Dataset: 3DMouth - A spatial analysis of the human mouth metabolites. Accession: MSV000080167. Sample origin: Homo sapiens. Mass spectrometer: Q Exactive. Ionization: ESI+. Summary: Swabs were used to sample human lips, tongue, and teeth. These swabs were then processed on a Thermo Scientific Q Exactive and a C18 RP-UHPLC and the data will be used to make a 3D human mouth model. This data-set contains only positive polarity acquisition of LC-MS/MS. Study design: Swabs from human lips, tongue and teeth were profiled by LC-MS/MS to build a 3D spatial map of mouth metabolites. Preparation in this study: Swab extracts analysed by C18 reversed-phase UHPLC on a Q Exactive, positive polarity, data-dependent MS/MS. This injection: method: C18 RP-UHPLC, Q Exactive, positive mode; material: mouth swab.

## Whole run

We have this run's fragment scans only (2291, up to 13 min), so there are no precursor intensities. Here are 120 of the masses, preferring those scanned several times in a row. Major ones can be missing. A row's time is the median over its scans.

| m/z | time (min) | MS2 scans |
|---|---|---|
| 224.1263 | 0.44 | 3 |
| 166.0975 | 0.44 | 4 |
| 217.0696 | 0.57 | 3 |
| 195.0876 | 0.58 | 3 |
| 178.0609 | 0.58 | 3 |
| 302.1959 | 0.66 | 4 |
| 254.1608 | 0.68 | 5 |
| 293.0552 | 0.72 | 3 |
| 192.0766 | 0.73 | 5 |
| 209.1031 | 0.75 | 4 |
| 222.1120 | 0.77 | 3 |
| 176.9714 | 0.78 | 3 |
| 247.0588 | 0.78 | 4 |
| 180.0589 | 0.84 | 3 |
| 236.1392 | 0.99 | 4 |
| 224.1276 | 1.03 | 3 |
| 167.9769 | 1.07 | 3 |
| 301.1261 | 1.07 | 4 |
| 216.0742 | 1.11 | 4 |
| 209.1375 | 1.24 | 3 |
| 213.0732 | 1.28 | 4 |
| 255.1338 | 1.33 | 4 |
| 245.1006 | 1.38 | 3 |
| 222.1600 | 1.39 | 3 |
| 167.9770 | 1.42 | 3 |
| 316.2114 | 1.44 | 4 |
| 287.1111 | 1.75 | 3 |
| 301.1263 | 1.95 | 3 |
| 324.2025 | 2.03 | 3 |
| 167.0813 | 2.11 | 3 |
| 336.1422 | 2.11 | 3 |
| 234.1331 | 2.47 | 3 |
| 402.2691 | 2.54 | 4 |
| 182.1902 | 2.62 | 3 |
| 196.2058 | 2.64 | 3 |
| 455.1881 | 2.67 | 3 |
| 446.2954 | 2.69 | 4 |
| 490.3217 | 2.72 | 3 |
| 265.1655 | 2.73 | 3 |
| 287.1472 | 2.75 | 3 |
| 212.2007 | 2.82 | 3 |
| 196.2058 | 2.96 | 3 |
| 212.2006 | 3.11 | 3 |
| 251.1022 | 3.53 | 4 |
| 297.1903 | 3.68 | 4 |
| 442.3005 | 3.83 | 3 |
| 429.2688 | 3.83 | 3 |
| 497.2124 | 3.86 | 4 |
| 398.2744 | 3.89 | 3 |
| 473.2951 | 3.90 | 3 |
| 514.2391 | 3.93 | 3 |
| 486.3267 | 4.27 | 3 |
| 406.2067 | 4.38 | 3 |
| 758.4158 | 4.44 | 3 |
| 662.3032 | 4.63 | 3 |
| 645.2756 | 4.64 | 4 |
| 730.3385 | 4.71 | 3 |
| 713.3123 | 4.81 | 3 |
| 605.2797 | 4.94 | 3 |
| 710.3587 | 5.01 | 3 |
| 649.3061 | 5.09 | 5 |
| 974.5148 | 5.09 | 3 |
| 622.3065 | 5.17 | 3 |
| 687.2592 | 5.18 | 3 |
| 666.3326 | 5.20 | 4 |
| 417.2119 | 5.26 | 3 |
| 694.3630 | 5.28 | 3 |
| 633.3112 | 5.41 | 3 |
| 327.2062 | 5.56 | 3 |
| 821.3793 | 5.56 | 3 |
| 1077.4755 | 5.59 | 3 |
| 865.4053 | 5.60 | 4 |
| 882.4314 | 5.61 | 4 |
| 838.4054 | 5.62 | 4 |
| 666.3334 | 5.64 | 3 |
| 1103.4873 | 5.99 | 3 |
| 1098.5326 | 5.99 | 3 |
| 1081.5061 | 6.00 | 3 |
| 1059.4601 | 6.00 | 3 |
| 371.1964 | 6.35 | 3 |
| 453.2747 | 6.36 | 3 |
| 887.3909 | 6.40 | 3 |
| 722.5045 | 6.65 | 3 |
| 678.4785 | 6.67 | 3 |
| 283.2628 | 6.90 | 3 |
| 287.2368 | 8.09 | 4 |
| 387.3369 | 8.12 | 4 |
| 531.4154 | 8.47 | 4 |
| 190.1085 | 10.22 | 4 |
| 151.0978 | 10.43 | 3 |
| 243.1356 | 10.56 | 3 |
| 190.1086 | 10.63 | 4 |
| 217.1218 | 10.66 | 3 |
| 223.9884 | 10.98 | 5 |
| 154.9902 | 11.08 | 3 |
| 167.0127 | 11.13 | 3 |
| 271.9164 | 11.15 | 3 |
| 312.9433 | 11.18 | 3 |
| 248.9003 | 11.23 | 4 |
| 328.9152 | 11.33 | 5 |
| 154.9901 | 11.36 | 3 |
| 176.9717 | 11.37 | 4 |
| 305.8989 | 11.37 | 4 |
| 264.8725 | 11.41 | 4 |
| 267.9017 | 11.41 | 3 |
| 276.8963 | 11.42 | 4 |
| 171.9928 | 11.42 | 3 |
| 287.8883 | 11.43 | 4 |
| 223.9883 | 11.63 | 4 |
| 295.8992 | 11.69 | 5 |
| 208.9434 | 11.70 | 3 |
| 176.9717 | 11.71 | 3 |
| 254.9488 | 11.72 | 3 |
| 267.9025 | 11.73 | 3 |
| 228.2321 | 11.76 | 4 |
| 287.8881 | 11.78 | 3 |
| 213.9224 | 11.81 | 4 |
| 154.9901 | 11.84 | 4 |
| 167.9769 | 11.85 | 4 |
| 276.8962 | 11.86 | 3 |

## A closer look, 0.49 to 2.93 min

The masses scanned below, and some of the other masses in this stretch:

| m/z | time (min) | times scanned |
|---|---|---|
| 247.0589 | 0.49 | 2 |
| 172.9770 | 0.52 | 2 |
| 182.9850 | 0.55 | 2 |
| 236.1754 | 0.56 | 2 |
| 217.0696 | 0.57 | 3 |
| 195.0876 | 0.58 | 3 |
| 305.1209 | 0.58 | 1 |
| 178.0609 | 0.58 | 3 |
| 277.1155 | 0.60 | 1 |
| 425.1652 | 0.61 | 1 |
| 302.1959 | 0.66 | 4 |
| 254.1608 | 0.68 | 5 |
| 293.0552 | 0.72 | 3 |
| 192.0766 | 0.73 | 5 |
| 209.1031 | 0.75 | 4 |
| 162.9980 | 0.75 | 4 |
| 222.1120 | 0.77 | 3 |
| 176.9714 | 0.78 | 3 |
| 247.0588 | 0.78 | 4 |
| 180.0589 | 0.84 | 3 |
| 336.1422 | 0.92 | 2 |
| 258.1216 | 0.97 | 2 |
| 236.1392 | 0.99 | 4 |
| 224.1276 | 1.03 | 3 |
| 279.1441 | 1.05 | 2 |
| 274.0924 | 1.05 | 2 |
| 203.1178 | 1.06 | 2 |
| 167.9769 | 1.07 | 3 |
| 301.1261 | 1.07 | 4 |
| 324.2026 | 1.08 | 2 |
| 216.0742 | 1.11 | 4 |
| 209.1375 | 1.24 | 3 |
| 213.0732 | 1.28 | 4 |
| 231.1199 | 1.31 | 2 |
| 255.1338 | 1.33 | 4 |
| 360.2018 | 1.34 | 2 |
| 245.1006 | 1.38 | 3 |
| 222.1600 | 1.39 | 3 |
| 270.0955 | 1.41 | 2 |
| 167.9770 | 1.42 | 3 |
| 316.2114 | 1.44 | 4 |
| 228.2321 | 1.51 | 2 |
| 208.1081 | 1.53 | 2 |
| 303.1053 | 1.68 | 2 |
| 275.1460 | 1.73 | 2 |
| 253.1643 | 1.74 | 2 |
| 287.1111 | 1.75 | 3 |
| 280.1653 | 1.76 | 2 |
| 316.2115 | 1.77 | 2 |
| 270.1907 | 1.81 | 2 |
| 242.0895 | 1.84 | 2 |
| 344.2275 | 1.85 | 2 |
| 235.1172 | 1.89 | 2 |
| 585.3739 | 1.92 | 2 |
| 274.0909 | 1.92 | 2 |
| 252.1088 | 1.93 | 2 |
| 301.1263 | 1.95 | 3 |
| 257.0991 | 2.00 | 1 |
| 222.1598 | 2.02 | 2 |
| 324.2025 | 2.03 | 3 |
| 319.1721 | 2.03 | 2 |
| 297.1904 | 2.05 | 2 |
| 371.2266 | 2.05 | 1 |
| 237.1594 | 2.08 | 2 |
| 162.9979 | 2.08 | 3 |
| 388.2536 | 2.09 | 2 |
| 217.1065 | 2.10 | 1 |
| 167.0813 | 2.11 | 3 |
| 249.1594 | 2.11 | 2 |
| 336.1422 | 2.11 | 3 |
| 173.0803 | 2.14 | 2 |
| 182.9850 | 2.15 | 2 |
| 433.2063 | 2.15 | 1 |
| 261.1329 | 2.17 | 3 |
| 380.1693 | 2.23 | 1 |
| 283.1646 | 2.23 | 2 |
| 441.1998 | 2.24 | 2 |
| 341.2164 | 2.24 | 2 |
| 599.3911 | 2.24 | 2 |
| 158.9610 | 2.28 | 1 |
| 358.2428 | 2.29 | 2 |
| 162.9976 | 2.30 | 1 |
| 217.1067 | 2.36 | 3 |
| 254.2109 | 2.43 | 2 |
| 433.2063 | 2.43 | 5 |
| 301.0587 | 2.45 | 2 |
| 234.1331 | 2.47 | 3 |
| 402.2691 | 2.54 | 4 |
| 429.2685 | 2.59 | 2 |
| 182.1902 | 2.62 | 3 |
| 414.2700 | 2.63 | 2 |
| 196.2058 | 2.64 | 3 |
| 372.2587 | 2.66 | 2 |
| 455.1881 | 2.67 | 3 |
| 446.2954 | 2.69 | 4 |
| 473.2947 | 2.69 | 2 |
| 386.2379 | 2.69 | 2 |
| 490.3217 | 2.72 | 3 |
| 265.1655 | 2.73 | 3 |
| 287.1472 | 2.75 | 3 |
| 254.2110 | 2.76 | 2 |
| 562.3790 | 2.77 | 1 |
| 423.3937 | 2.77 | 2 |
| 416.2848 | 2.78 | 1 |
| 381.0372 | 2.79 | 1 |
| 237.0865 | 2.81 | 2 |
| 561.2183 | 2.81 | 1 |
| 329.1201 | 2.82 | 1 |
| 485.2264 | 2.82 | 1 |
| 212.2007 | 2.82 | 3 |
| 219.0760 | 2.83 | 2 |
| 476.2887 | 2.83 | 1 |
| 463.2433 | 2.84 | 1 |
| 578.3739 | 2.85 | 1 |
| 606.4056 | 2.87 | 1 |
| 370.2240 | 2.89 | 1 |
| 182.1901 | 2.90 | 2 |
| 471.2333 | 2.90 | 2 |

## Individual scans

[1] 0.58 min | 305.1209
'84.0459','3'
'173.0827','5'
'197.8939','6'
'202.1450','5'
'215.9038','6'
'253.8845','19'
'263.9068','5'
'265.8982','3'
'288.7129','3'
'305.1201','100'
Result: Small ions: 84.0459 C4H6NO+.

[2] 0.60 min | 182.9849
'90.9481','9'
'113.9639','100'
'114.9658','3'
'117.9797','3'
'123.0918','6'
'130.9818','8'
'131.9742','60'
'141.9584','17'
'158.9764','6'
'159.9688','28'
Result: Reads as inorganic or metal-containing ion. Estimated probability 0.80.

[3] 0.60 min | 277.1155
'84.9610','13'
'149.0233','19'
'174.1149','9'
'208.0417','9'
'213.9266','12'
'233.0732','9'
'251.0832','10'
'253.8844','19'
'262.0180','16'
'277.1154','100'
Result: Likely calcium adduct ion: CaC11H25O3S+. Estimated probability 0.55.

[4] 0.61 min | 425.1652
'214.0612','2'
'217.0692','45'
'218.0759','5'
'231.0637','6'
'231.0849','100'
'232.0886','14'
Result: Candidate ion formulas, none certain: C22H25N4O3S+ 0.19.

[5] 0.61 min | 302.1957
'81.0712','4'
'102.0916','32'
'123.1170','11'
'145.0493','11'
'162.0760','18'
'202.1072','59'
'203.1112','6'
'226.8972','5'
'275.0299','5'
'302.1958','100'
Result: [M+H]+ of C15H27NO5; best candidate, uncertain: CC1(C)CC(O)CC(C)(C)N1CCOC(=O)CCC(=O)O. Estimated probability 0.52.
Ranked candidates for C15H27NO5 [M+H]+: CC1(C)CC(O)CC(C)(C)N1CCOC(=O)CCC(=O)O (52%); something else (48%)
Peaks: m/z 302.1958 precursor; m/z 202.1072 C9H16NO4+; m/z 162.0760 C6H12NO4+; m/z 145.0493 C6H9O4+; m/z 123.1170 C9H15+; m/z 102.0916 C5H12NO+; m/z 81.0712 C6H9+

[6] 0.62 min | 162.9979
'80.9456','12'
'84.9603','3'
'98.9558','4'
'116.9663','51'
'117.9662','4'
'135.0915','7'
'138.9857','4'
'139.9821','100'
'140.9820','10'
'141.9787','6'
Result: Reads as inorganic or metal-containing ion. Estimated probability 0.80.

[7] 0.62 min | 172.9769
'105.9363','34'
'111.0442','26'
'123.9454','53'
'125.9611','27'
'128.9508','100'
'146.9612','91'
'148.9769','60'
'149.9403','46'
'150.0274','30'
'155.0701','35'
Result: Reads as inorganic or metal-containing ion. Estimated probability 0.80.

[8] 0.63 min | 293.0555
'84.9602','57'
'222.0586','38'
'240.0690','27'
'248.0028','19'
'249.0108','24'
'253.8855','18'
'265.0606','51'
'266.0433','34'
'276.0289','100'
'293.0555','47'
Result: Likely iron adduct ion: FeC10H18N2O3Na+. Estimated probability 0.80.

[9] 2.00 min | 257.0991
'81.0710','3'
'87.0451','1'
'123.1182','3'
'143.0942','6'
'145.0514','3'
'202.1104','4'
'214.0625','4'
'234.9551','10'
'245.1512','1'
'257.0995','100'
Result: The ion is C10H18NaO6+. Another ion of the same compound would help confirm this.

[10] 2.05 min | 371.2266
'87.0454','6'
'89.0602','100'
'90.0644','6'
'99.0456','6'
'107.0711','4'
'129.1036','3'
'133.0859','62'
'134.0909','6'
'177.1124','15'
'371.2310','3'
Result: C16H34O9, seen as [M+H]+; assigned to Octaethylene glycol, OCCOCCOCCOCCOCCOCCOCCOCCO. Estimated probability 0.91.
Ranked candidates for C16H34O9 [M+H]+: Octaethylene glycol, OCCOCCOCCOCCOCCOCCOCCOCCO (91%); something else (9%)
Peaks: m/z 371.2310 precursor; m/z 177.1124 C8H17O4+ (*CCOCCOCCOCCO); m/z 99.0456 C5H7O2+; m/z 89.0602 C4H9O2+ (*CCOCCO); m/z 87.0454 C4H7O2+

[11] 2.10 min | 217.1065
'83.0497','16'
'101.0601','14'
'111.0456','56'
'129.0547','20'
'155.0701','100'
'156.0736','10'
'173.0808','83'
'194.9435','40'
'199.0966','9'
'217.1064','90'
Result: [M+H]+ of C10H16O5; best candidate, uncertain: Lactone G (AA-DEG), O=C1CCCCC(=O)OCCOCCO1. Estimated probability 0.62.
Ranked candidates for C10H16O5 [M+H]+: Lactone G (AA-DEG), O=C1CCCCC(=O)OCCOCCO1 (62%); something else (38%)
Peaks: m/z 217.1064 precursor; m/z 199.0966 C10H15O4+ (H2O lost); m/z 173.0808 C8H13O4+ (C2H4O lost); m/z 129.0547 C6H9O3+ (C4H8O2 lost); m/z 111.0456 C6H7O2+; m/z 101.0601 C5H9O2+; m/z 83.0497 C5H7O+

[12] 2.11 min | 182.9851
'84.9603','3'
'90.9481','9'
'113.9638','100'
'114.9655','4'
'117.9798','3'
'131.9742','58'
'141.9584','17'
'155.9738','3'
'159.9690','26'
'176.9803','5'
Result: Reads as inorganic or metal-containing ion. Estimated probability 0.80.

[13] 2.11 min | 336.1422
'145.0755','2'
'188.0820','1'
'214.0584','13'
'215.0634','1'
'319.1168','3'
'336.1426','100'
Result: Ion C16H19N5NaO2+, likely [M+Na]+ of C16H19N5O2; structure open. Estimated probability 0.82.
Peaks: m/z 336.1426 precursor; m/z 319.1168 C16H16N4NaO2+ (NH3 lost); m/z 214.0584 C9H9N3NaO2+; m/z 188.0820 C10H10N3O+; m/z 145.0755 C9H9N2+

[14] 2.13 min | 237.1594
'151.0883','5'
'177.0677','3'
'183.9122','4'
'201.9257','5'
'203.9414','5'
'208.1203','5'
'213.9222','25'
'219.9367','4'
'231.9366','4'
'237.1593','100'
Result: Tentative composition C13H21N2O2+. A better scan would help confirm this.

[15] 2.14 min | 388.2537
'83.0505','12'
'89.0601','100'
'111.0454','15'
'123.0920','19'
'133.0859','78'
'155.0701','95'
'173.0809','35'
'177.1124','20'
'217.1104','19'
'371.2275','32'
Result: Elutes with scan 10, and the two masses fit one molecule, C16H34O9, as [M+H]+ there and [M+NH4]+ here. [M+NH4]+ of C16H34O9; best candidate, uncertain: Octaethylene glycol, OCCOCCOCCOCCOCCOCCOCCOCCO. Estimated probability 0.53.
Ranked candidates for C16H34O9 [M+NH4]+: Octaethylene glycol, OCCOCCOCCOCCOCCOCCOCCOCCO (53%); something else (47%)
Peaks: m/z 371.2275 C16H35O9+ (NH3 lost); m/z 177.1124 C8H17O4+; m/z 173.0809 C8H13O4+; m/z 111.0454 C6H7O2+; m/z 89.0601 C4H9O2+; m/z 83.0505 C5H7O+

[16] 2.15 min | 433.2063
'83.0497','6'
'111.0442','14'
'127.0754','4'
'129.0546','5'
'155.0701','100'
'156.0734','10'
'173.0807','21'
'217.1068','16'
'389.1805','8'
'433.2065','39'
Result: [M+H]+ of C20H32O10; best candidate, uncertain: 1,4,7,14,17,20-hexaoxacyclohexacosane-8,13,21,26-tetrone, O=C1CCCCC(=O)OCCOCCOC(=O)CCCCC(=O)OCCOCCO1. Estimated probability 0.67.
Ranked candidates for C20H32O10 [M+H]+: 1,4,7,14,17,20-hexaoxacyclohexacosane-8,13,21,26-tetrone, O=C1CCCCC(=O)OCCOCCOC(=O)CCCCC(=O)OCCOCCO1 (67%); something else (33%)
Peaks: m/z 433.2065 precursor; m/z 389.1805 C18H29O9+ (C2H4O lost); m/z 217.1068 C10H17O5+; m/z 173.0807 C8H13O4+; m/z 129.0546 C6H9O3+; m/z 127.0754 C7H11O2+; m/z 111.0442 C6H7O2+; m/z 83.0497 C5H7O+

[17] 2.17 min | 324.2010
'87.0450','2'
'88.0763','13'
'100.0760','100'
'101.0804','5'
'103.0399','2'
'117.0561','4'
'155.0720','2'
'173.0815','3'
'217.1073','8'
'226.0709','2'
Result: The ion is C14H30NO7+. A better scan would help confirm this. Estimated probability 0.95.
Peaks: m/z 117.0561 C5H9O3+

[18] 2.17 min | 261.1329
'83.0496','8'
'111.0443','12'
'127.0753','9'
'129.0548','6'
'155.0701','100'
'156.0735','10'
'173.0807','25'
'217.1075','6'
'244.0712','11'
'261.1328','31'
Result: Tentative composition C12H21O6+. Estimated probability 0.60.
Ranked candidates for C12H20O6 [M+H]+: 1,4,7,10-tetraoxacyclohexadecane-11,16-dione, O=C1CCCCC(=O)OCCOCCOCCO1 (48%); something else (52%)
Peaks: m/z 261.1328 precursor; m/z 217.1075 C10H17O5+ (C2H4O lost); m/z 173.0807 C8H13O4+ (C4H8O2 lost); m/z 129.0548 C6H9O3+; m/z 127.0753 C7H11O2+; m/z 111.0443 C6H7O2+; m/z 83.0496 C5H7O+

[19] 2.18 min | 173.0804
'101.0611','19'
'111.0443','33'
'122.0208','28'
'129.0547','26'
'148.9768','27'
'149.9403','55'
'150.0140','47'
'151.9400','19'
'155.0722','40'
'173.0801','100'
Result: The ion is C8H13O4+.

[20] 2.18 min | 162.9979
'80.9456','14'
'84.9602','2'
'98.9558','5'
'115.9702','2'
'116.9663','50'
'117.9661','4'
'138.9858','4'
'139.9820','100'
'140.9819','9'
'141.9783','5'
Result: Reads as inorganic or metal-containing ion. Estimated probability 0.80.

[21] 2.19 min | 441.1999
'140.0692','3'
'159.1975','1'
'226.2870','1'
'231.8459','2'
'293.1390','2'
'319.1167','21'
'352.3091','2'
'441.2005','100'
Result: [M+Na]+ of C23H26N6O2; a weak lead is Cc1ccc(NC(=O)NC(C)c2ccccn2)cc1NC(=O)NC(C)c1ccccn1 or something close to it. Another ion of the same compound would help confirm this. Estimated probability 0.51.

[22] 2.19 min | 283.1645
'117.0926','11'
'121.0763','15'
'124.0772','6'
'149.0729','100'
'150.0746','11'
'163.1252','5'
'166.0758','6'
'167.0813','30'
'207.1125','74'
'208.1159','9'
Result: Ion C14H23N2O4+, likely [M+H]+ of C14H22N2O4; structure open. Estimated probability 0.99.
Peaks: m/z 207.1125 C11H15N2O2+ (C3H8O2 lost); m/z 167.0813 C8H11N2O2+; m/z 124.0772 C7H10NO+; m/z 121.0763 C7H9N2+; m/z 117.0926 C6H13O2+

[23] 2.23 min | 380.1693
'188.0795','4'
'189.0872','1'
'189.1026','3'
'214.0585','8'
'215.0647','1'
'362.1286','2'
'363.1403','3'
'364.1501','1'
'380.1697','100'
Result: Ion C18H23N5NaO3+, likely [M+Na]+ of C18H23N5O3; structure open. Another ion of the same compound would help confirm this. Estimated probability 0.76.
Peaks: m/z 380.1697 precursor; m/z 363.1403 C18H20N4NaO3+ (NH3 lost); m/z 214.0585 C9H9N3NaO2+; m/z 189.1026 C11H13N2O+

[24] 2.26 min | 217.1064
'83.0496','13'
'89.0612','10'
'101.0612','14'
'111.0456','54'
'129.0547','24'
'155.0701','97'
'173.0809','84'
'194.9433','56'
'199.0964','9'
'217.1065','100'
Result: [M+H]+ of C10H16O5; best candidate, uncertain: Lactone G (AA-DEG), O=C1CCCCC(=O)OCCOCCO1. A better scan would help confirm this. Estimated probability 0.58.
Ranked candidates for C10H16O5 [M+H]+: Lactone G (AA-DEG), O=C1CCCCC(=O)OCCOCCO1 (58%); something else (42%)
Peaks: m/z 217.1065 precursor; m/z 199.0964 C10H15O4+ (H2O lost); m/z 173.0809 C8H13O4+ (C2H4O lost); m/z 129.0547 C6H9O3+ (C4H8O2 lost); m/z 111.0456 C6H7O2+; m/z 101.0612 C5H9O2+; m/z 89.0612 C4H9O2+; m/z 83.0496 C5H7O+

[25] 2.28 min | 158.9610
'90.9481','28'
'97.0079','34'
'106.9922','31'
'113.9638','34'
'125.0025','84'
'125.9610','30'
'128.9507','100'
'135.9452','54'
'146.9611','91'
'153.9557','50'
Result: Reads as inorganic or metal-containing ion. Estimated probability 0.80.

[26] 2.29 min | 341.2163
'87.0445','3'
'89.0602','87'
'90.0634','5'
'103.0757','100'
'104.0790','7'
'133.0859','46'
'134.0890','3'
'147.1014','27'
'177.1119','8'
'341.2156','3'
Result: [M+H]+ of C15H32O8; a weak lead is COCCOCCOCCOCCOCCOCCOCCO or something close to it. Estimated probability 0.52.
Ranked candidates for C15H32O8 [M+H]+: COCCOCCOCCOCCOCCOCCOCCO (41%); something else (59%)
Peaks: m/z 341.2156 precursor; m/z 177.1119 C8H17O4+; m/z 147.1014 C7H15O3+; m/z 103.0757 C5H11O2+; m/z 89.0602 C4H9O2+

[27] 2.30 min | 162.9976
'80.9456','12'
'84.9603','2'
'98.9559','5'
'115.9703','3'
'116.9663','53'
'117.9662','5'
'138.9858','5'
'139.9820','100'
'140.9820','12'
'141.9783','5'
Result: Reads as inorganic or metal-containing ion. Estimated probability 0.80.

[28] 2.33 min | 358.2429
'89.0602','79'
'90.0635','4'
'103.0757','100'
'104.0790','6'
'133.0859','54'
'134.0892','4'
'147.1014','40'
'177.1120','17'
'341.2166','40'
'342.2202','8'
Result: [M+NH4]+ of C15H32O8, probably COCCOCCOCCOCCOCCOCCOCCO. Estimated probability 0.76.
Ranked candidates for C15H32O8 [M+NH4]+: COCCOCCOCCOCCOCCOCCOCCO (76%); something else (24%)
Peaks: m/z 341.2166 C15H33O8+ (NH3 lost); m/z 177.1120 C8H17O4+; m/z 147.1014 C7H15O3+ (*CCOCCOCCOC); m/z 103.0757 C5H11O2+ (*CCOCCOC); m/z 89.0602 C4H9O2+

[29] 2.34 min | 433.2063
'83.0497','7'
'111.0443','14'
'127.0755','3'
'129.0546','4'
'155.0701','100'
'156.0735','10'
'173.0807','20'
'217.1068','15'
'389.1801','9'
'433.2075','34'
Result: [M+H]+ of C20H32O10; best candidate, uncertain: 1,4,7,14,17,20-hexaoxacyclohexacosane-8,13,21,26-tetrone, O=C1CCCCC(=O)OCCOCCOC(=O)CCCCC(=O)OCCOCCO1. Estimated probability 0.67. Likely class: Carboxylic acids and derivatives.
Ranked candidates for C20H32O10 [M+H]+: 1,4,7,14,17,20-hexaoxacyclohexacosane-8,13,21,26-tetrone, O=C1CCCCC(=O)OCCOCCOC(=O)CCCCC(=O)OCCOCCO1 (67%); something else (33%)
Peaks: m/z 433.2075 precursor; m/z 389.1801 C18H29O9+ (C2H4O lost); m/z 217.1068 C10H17O5+; m/z 173.0807 C8H13O4+; m/z 129.0546 C6H9O3+; m/z 111.0443 C6H7O2+; m/z 83.0497 C5H7O+

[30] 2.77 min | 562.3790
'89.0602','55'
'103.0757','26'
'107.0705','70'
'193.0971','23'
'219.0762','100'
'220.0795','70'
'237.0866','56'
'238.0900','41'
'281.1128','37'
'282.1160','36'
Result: Small ions: 107.0705 C4H11O3+, 89.0602 C4H9O2+.

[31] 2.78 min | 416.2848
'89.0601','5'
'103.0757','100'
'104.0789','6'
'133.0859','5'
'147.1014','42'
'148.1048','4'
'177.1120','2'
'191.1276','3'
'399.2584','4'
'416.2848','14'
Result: [M+NH4]+ of C18H38O9, probably COCCOCCOCCOCCOCCOCCOCCOCCOC. Estimated probability 0.79. Likely class: Organooxygen compounds.
Ranked candidates for C18H38O9 [M+NH4]+: COCCOCCOCCOCCOCCOCCOCCOCCOC (79%); something else (21%)
Peaks: m/z 416.2848 precursor; m/z 147.1014 C7H15O3+ (*CCOCCOCCOC); m/z 103.0757 C5H11O2+ (*CCOCCOC); m/z 89.0601 C4H9O2+ (*COCCOC)

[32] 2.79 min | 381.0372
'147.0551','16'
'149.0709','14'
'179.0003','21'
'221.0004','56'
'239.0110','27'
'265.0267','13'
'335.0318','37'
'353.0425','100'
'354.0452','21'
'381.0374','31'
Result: Reads as metal adduct ion. Estimated probability 0.66.

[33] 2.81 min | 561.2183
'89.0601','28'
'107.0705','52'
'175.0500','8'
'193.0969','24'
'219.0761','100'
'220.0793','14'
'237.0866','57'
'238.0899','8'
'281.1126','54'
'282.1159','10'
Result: Possibly a dimer of the ion at 281.1126. Small ions: 107.0705 C4H11O3+, 89.0601 C4H9O2+.

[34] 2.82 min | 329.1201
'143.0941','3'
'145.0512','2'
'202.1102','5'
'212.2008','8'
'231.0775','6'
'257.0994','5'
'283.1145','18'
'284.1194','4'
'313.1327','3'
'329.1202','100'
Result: Precursor loses CH2O2 to 283.1145.

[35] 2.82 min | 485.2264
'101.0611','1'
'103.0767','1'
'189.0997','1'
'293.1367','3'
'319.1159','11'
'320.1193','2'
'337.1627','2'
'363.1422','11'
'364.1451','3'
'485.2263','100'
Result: Ion C25H30N6NaO3+, likely [M+Na]+ of C25H30N6O3; structure open. Estimated probability 0.78.
Peaks: m/z 485.2263 precursor; m/z 337.1627 C17H22N4NaO2+; m/z 319.1159 C16H16N4NaO2+; m/z 103.0767 C5H11O2+; m/z 101.0611 C5H9O2+

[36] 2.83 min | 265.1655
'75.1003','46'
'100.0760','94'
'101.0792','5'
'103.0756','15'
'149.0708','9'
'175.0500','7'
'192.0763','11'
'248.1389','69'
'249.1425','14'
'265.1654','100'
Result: Ion C13H21N4O2+, likely [M+H]+ of C13H20N4O2; structure open. Estimated probability 0.89.
Peaks: m/z 265.1654 precursor; m/z 248.1389 C13H18N3O2+ (NH3 lost); m/z 192.0763 C9H10N3O2+ (C4H11N lost); m/z 149.0708 C8H9N2O+; m/z 103.0756 C5H11O2+; m/z 100.0760 C5H10NO+

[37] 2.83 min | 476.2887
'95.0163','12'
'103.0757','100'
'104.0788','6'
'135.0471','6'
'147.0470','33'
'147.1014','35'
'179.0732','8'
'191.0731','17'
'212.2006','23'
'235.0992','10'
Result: Tentative composition C20H46NO9S+. Estimated probability 0.69.
Peaks: m/z 212.2006 C13H26NO+; m/z 191.0731 C8H15O3S+; m/z 179.0732 C7H15O3S+; m/z 147.1014 C7H15O3+; m/z 147.0470 C6H11O2S+; m/z 135.0471 C5H11O2S+; m/z 103.0757 C5H11O2+; m/z 95.0163 C2H7O2S+

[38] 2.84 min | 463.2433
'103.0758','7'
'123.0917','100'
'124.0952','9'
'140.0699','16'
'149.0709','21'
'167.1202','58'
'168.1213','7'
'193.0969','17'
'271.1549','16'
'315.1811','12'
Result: Elutes with scan 35, and the two masses fit one molecule, C25H30N6O3, as [M+Na]+ there and [M+H]+ here. The ion is then C25H31N6O3+.
Peaks: m/z 315.1811 C17H23N4O2+; m/z 271.1549 C15H19N4O+; m/z 193.0969 C10H13N2O2+; m/z 149.0709 C8H9N2O+; m/z 140.0699 C7H10NO2+; m/z 123.0917 C7H11N2+; m/z 103.0758 C5H11O2+

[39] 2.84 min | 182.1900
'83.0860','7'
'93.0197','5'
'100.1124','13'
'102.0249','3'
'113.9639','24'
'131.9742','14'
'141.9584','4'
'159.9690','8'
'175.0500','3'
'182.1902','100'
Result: The ion is C12H24N+. A better scan would help confirm this.

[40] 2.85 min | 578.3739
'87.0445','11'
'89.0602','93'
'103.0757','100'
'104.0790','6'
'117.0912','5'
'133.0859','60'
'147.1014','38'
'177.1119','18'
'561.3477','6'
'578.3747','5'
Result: [M+NH4]+ of C25H52O13, probably COCCOCCOCCOCCOCCOCCOCCOCCOCCOCCOCCOCCO. Estimated probability 0.70. Likely class: Organooxygen compounds.
Ranked candidates for C25H52O13 [M+NH4]+: COCCOCCOCCOCCOCCOCCOCCOCCOCCOCCOCCOCCO (70%); something else (30%)
Peaks: m/z 578.3747 precursor; m/z 561.3477 C25H53O13+ (NH3 lost); m/z 177.1119 C8H17O4+; m/z 147.1014 C7H15O3+ (*CCOCCOCCOC); m/z 117.0912 C6H13O2+; m/z 103.0757 C5H11O2+ (*CCOCCOC); m/z 89.0602 C4H9O2+; m/z 87.0445 C4H7O2+

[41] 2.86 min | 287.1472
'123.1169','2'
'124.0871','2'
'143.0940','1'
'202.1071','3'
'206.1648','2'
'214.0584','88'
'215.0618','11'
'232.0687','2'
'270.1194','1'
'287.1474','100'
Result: Elutes with scan 36, and together they fit one molecule, C13H20N4O2, as [M+H]+ there and [M+Na]+ here. The ion is then C13H20N4NaO2+.
Peaks: m/z 287.1474 precursor; m/z 214.0584 C9H9N3NaO2+ (C4H11N lost)

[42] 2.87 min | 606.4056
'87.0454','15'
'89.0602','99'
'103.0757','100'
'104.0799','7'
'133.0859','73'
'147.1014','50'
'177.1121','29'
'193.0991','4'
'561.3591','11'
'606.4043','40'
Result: Ion C27H60NO13+, likely [M+NH4]+ of C27H56O13; structure open. Estimated probability 0.73.
Ranked candidates for C27H56O13 [M+NH4]+: CCOCCOCCOCCOCCOCCOCCOCCOCCOCCOCCOCCOCCOC (40%); CCCOCCOCCOCCOCCOCCOCCOCCOCCOCCOCCOCCOCCO (6%); something else (54%)
Peaks: m/z 606.4043 precursor; m/z 177.1121 C8H17O4+; m/z 147.1014 C7H15O3+; m/z 103.0757 C5H11O2+; m/z 89.0602 C4H9O2+; m/z 87.0454 C4H7O2+

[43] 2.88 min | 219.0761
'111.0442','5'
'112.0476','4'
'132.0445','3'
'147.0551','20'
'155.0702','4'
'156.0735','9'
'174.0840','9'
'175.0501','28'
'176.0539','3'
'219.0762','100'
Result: Tentative composition C11H11N2O3+. Estimated probability 0.81.
Peaks: m/z 219.0762 precursor; m/z 175.0501 C9H7N2O2+ (C2H4O lost); m/z 147.0551 C8H7N2O+ (C3H4O2 lost); m/z 132.0445 C8H6NO+ (C3H5NO2 lost); m/z 111.0442 C6H7O2+

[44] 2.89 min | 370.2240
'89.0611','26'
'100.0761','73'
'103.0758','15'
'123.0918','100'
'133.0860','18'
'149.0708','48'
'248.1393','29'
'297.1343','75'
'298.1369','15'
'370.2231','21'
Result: Ion C20H28N5O2+, likely [M+H]+ of C20H27N5O2; structure open. Estimated probability 0.90.
Peaks: m/z 370.2231 precursor; m/z 297.1343 C16H17N4O2+ (C4H11N lost); m/z 248.1393 C13H18N3O2+; m/z 149.0708 C8H9N2O+; m/z 123.0918 C7H11N2+; m/z 103.0758 C5H11O2+; m/z 100.0761 C5H10NO+

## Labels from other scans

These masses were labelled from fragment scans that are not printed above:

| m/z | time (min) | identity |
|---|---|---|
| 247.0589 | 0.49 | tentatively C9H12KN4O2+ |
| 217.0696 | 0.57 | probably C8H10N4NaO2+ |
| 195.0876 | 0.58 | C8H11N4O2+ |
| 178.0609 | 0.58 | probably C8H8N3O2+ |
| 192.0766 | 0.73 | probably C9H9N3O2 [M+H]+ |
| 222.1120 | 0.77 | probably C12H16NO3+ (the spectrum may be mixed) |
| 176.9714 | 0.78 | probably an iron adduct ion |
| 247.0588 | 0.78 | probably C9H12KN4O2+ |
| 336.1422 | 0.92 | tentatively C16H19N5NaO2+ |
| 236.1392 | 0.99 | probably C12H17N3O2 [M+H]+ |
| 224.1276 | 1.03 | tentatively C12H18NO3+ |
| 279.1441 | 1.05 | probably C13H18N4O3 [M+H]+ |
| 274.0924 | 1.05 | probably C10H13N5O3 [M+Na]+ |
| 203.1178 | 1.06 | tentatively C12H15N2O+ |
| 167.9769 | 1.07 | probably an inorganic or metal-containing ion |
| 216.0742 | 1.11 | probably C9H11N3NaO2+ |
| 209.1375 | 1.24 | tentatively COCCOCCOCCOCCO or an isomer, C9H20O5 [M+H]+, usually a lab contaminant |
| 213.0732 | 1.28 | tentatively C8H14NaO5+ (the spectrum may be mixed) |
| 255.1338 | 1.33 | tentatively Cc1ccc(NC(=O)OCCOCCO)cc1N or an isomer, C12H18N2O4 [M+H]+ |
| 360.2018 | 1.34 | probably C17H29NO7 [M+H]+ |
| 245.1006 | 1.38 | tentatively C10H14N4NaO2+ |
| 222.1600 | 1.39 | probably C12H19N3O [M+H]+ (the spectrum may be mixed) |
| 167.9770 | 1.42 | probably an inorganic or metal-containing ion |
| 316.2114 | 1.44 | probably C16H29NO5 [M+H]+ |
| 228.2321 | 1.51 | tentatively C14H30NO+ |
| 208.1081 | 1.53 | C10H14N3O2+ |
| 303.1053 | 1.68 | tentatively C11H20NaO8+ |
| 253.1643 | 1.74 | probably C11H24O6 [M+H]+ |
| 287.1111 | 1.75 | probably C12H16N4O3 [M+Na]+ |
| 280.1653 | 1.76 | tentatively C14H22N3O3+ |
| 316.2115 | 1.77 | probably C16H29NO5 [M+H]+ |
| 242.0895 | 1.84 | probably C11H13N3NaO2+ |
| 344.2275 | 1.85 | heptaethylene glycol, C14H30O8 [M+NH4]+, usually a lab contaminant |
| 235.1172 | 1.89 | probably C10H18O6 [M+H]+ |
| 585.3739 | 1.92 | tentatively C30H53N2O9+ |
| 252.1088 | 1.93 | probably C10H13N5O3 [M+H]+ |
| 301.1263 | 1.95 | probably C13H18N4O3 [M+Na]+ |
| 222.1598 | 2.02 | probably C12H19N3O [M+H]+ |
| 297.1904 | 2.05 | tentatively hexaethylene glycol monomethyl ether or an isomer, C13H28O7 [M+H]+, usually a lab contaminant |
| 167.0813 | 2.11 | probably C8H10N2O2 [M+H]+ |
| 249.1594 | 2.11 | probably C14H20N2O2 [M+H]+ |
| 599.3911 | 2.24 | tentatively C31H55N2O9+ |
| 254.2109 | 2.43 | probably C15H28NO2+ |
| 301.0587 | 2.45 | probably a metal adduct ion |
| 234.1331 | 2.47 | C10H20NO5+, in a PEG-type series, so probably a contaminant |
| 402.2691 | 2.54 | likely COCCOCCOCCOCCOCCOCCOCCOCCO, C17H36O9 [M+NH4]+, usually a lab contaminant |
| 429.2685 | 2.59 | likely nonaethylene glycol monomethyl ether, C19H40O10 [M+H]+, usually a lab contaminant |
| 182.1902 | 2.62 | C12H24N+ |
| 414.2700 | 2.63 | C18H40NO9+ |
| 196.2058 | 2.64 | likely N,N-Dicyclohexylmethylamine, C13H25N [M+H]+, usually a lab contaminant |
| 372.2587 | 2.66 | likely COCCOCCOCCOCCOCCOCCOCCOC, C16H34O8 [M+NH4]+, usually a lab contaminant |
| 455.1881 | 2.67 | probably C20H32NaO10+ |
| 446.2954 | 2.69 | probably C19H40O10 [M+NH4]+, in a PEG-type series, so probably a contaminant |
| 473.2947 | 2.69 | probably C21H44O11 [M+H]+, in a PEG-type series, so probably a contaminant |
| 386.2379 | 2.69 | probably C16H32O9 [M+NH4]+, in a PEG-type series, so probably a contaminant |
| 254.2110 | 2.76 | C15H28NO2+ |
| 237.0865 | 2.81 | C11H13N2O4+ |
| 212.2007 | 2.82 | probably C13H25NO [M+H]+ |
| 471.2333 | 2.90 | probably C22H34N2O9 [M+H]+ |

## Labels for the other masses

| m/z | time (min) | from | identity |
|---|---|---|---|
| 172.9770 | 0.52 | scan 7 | probably an inorganic or metal-containing ion |
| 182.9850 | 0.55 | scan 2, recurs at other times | probably an inorganic or metal-containing ion (perhaps background, or a peak's tail) |
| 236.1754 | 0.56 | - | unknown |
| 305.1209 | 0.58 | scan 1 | unknown |
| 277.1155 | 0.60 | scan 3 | probably a calcium adduct ion |
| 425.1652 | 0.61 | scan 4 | unknown |
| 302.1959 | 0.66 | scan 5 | tentatively CC1(C)CC(O)CC(C)(C)N1CCOC(=O)CCC(=O)O, C15H27NO5 [M+H]+, usually a lab contaminant |
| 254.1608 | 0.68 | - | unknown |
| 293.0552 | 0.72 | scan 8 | probably an iron adduct ion |
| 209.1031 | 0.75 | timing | probably [M+NH4]+ of the molecule that gives 192.0766 (C9H9N3O2) |
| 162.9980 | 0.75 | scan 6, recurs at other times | probably an inorganic or metal-containing ion (perhaps background, or a peak's tail) |
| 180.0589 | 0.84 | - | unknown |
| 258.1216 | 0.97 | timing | probably [M+Na]+ of the molecule that gives 236.1392 (C12H17N3O2) |
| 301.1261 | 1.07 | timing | probably [M+Na]+ of the molecule that gives 279.1441 (C13H18N4O3) |
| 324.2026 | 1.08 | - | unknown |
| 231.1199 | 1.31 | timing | probably [M+Na]+ of the molecule that gives 209.1375 (tentatively COCCOCCOCCOCCO or an isomer), usually a lab contaminant |
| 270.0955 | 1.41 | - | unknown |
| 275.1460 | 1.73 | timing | probably [M+Na]+ of the molecule that gives 253.1643 (C11H24O6) |
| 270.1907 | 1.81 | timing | probably [M+NH4]+ of the molecule that gives 253.1643 (C11H24O6) |
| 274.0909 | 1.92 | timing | probably [M+Na]+ of the molecule that gives 252.1088 (C10H13N5O3) |
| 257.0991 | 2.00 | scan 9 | probably C10H18NaO6+ |
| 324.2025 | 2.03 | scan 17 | probably C14H30NO7+ |
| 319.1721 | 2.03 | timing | probably [M+Na]+ of the molecule that gives 297.1904 (tentatively hexaethylene glycol monomethyl ether or an isomer), usually a lab contaminant |
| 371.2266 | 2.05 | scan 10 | Octaethylene glycol, C16H34O9 [M+H]+, usually a lab contaminant |
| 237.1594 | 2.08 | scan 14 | tentatively C13H21N2O2+ |
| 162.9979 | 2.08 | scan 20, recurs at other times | probably an inorganic or metal-containing ion (perhaps background, or a peak's tail) |
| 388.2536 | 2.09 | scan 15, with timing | probably [M+NH4]+ of the molecule that gives 371.2266 (Octaethylene glycol), usually a lab contaminant |
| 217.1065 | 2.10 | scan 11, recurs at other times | tentatively Lactone G (AA-DEG), C10H16O5 [M+H]+, usually a lab contaminant (perhaps background, or a peak's tail) |
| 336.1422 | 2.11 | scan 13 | probably C16H19N5O2 [M+Na]+ |
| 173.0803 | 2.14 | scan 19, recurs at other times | probably C8H13O4+ (perhaps background, or a peak's tail) |
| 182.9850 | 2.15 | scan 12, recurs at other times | probably an inorganic or metal-containing ion (perhaps background, or a peak's tail) |
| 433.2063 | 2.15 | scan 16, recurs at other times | tentatively 1,4,7,14,17,20-hexaoxacyclohexacosane-8,13,21,26-tetrone, C20H32O10 [M+H]+, usually a lab contaminant (perhaps background, or a peak's tail) |
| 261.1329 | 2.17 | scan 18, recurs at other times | tentatively C12H21O6+ (perhaps background, or a peak's tail) |
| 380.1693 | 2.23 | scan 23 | probably C18H23N5O3 [M+Na]+ |
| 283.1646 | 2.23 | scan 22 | probably C14H22N2O4 [M+H]+ |
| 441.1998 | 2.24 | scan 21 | tentatively Cc1ccc(NC(=O)NC(C)c2ccccn2)cc1NC(=O)NC(C)c1ccccn1 or an isomer, C23H26N6O2 [M+Na]+ |
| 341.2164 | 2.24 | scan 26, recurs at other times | tentatively COCCOCCOCCOCCOCCOCCOCCO or an isomer, C15H32O8 [M+H]+, usually a lab contaminant (perhaps background, or a peak's tail) |
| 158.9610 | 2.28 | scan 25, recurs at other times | probably an inorganic or metal-containing ion (perhaps background, or a peak's tail) |
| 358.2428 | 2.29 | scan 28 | likely COCCOCCOCCOCCOCCOCCOCCO, C15H32O8 [M+NH4]+, usually a lab contaminant |
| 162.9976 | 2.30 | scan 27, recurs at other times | probably an inorganic or metal-containing ion (perhaps background, or a peak's tail) |
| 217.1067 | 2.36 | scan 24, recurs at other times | tentatively Lactone G (AA-DEG), C10H16O5 [M+H]+, usually a lab contaminant (perhaps background, or a peak's tail) |
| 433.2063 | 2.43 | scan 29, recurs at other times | tentatively 1,4,7,14,17,20-hexaoxacyclohexacosane-8,13,21,26-tetrone, C20H32O10 [M+H]+, usually a lab contaminant (perhaps background, or a peak's tail) |
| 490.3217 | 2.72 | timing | probably [M+NH4]+ of the molecule that gives 473.2947 (C21H44O11), in a PEG-type series, so probably a contaminant |
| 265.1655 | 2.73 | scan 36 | probably C13H20N4O2 [M+H]+ |
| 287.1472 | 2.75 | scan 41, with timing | probably [M+Na]+ of the molecule that gives 265.1655 (C13H20N4O2) |
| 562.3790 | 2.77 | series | probably a PEG-type polymer or detergent, one of a series 44.026 Da apart in neutral mass |
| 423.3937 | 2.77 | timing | probably [2M+H]+ of the molecule that gives 212.2007 (C13H25NO) |
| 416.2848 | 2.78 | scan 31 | likely COCCOCCOCCOCCOCCOCCOCCOCCOC, C18H38O9 [M+NH4]+, usually a lab contaminant |
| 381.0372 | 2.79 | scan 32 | probably a metal adduct ion |
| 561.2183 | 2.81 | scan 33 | unknown |
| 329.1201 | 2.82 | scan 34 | unknown |
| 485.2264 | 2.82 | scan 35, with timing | probably [M+Na]+ of the molecule that gives 463.2433 (C25H30N6O3) |
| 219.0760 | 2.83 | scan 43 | tentatively C11H11N2O3+ |
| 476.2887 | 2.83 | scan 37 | tentatively C20H46NO9S+ |
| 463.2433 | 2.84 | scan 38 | probably C25H30N6O3 [M+H]+ |
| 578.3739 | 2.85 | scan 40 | likely COCCOCCOCCOCCOCCOCCOCCOCCOCCOCCOCCOCCO, C25H52O13 [M+NH4]+, usually a lab contaminant |
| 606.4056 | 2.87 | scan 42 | probably C27H56O13 [M+NH4]+, in a PEG-type series, so probably a contaminant |
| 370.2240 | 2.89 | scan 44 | probably C20H27N5O2 [M+H]+ |
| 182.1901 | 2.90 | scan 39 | probably C12H24N+ |

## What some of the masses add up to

- At 0.73 min, 2 masses probably come from one molecule, C9H9N3O2: 192.0766 [M+H]+ and 209.1031 [M+NH4]+.
- At 0.99 min, 2 masses probably come from one molecule, C12H17N3O2: 236.1392 [M+H]+ and 258.1216 [M+Na]+.
- At 1.05 min, 2 masses probably come from one molecule, C13H18N4O3: 279.1441 [M+H]+ and 301.1261 [M+Na]+.
- At 1.24 min, 2 masses probably come from one molecule, tentatively COCCOCCOCCOCCO or an isomer (C9H20O5), usually a lab contaminant: 209.1375 [M+H]+ and 231.1199 [M+Na]+.
- At 1.74 min, 3 masses probably come from one molecule, C11H24O6: 253.1643 [M+H]+, 275.1460 [M+Na]+ and 270.1907 [M+NH4]+.
- At 1.93 min, 2 masses probably come from one molecule, C10H13N5O3: 252.1088 [M+H]+ and 274.0909 [M+Na]+.
- At 2.05 min, 2 masses probably come from one molecule, tentatively hexaethylene glycol monomethyl ether or an isomer (C13H28O7), usually a lab contaminant: 297.1904 [M+H]+ and 319.1721 [M+Na]+.
- At 2.05 min, 2 masses probably come from one molecule, Octaethylene glycol (C16H34O9), usually a lab contaminant: 371.2266 [M+H]+ and 388.2536 [M+NH4]+.
- At 2.69 min, 2 masses probably come from one molecule, C21H44O11, in a PEG-type series, so probably a contaminant: 473.2947 [M+H]+ and 490.3217 [M+NH4]+.
- At 2.73 min, 2 masses probably come from one molecule, C13H20N4O2: 265.1655 [M+H]+ and 287.1472 [M+Na]+.
- At 2.82 min, 2 masses probably come from one molecule, C13H25NO: 212.2007 [M+H]+ and 423.3937 [2M+H]+.
- At 2.84 min, 2 masses probably come from one molecule, C25H30N6O3: 463.2433 [M+H]+ and 485.2264 [M+Na]+.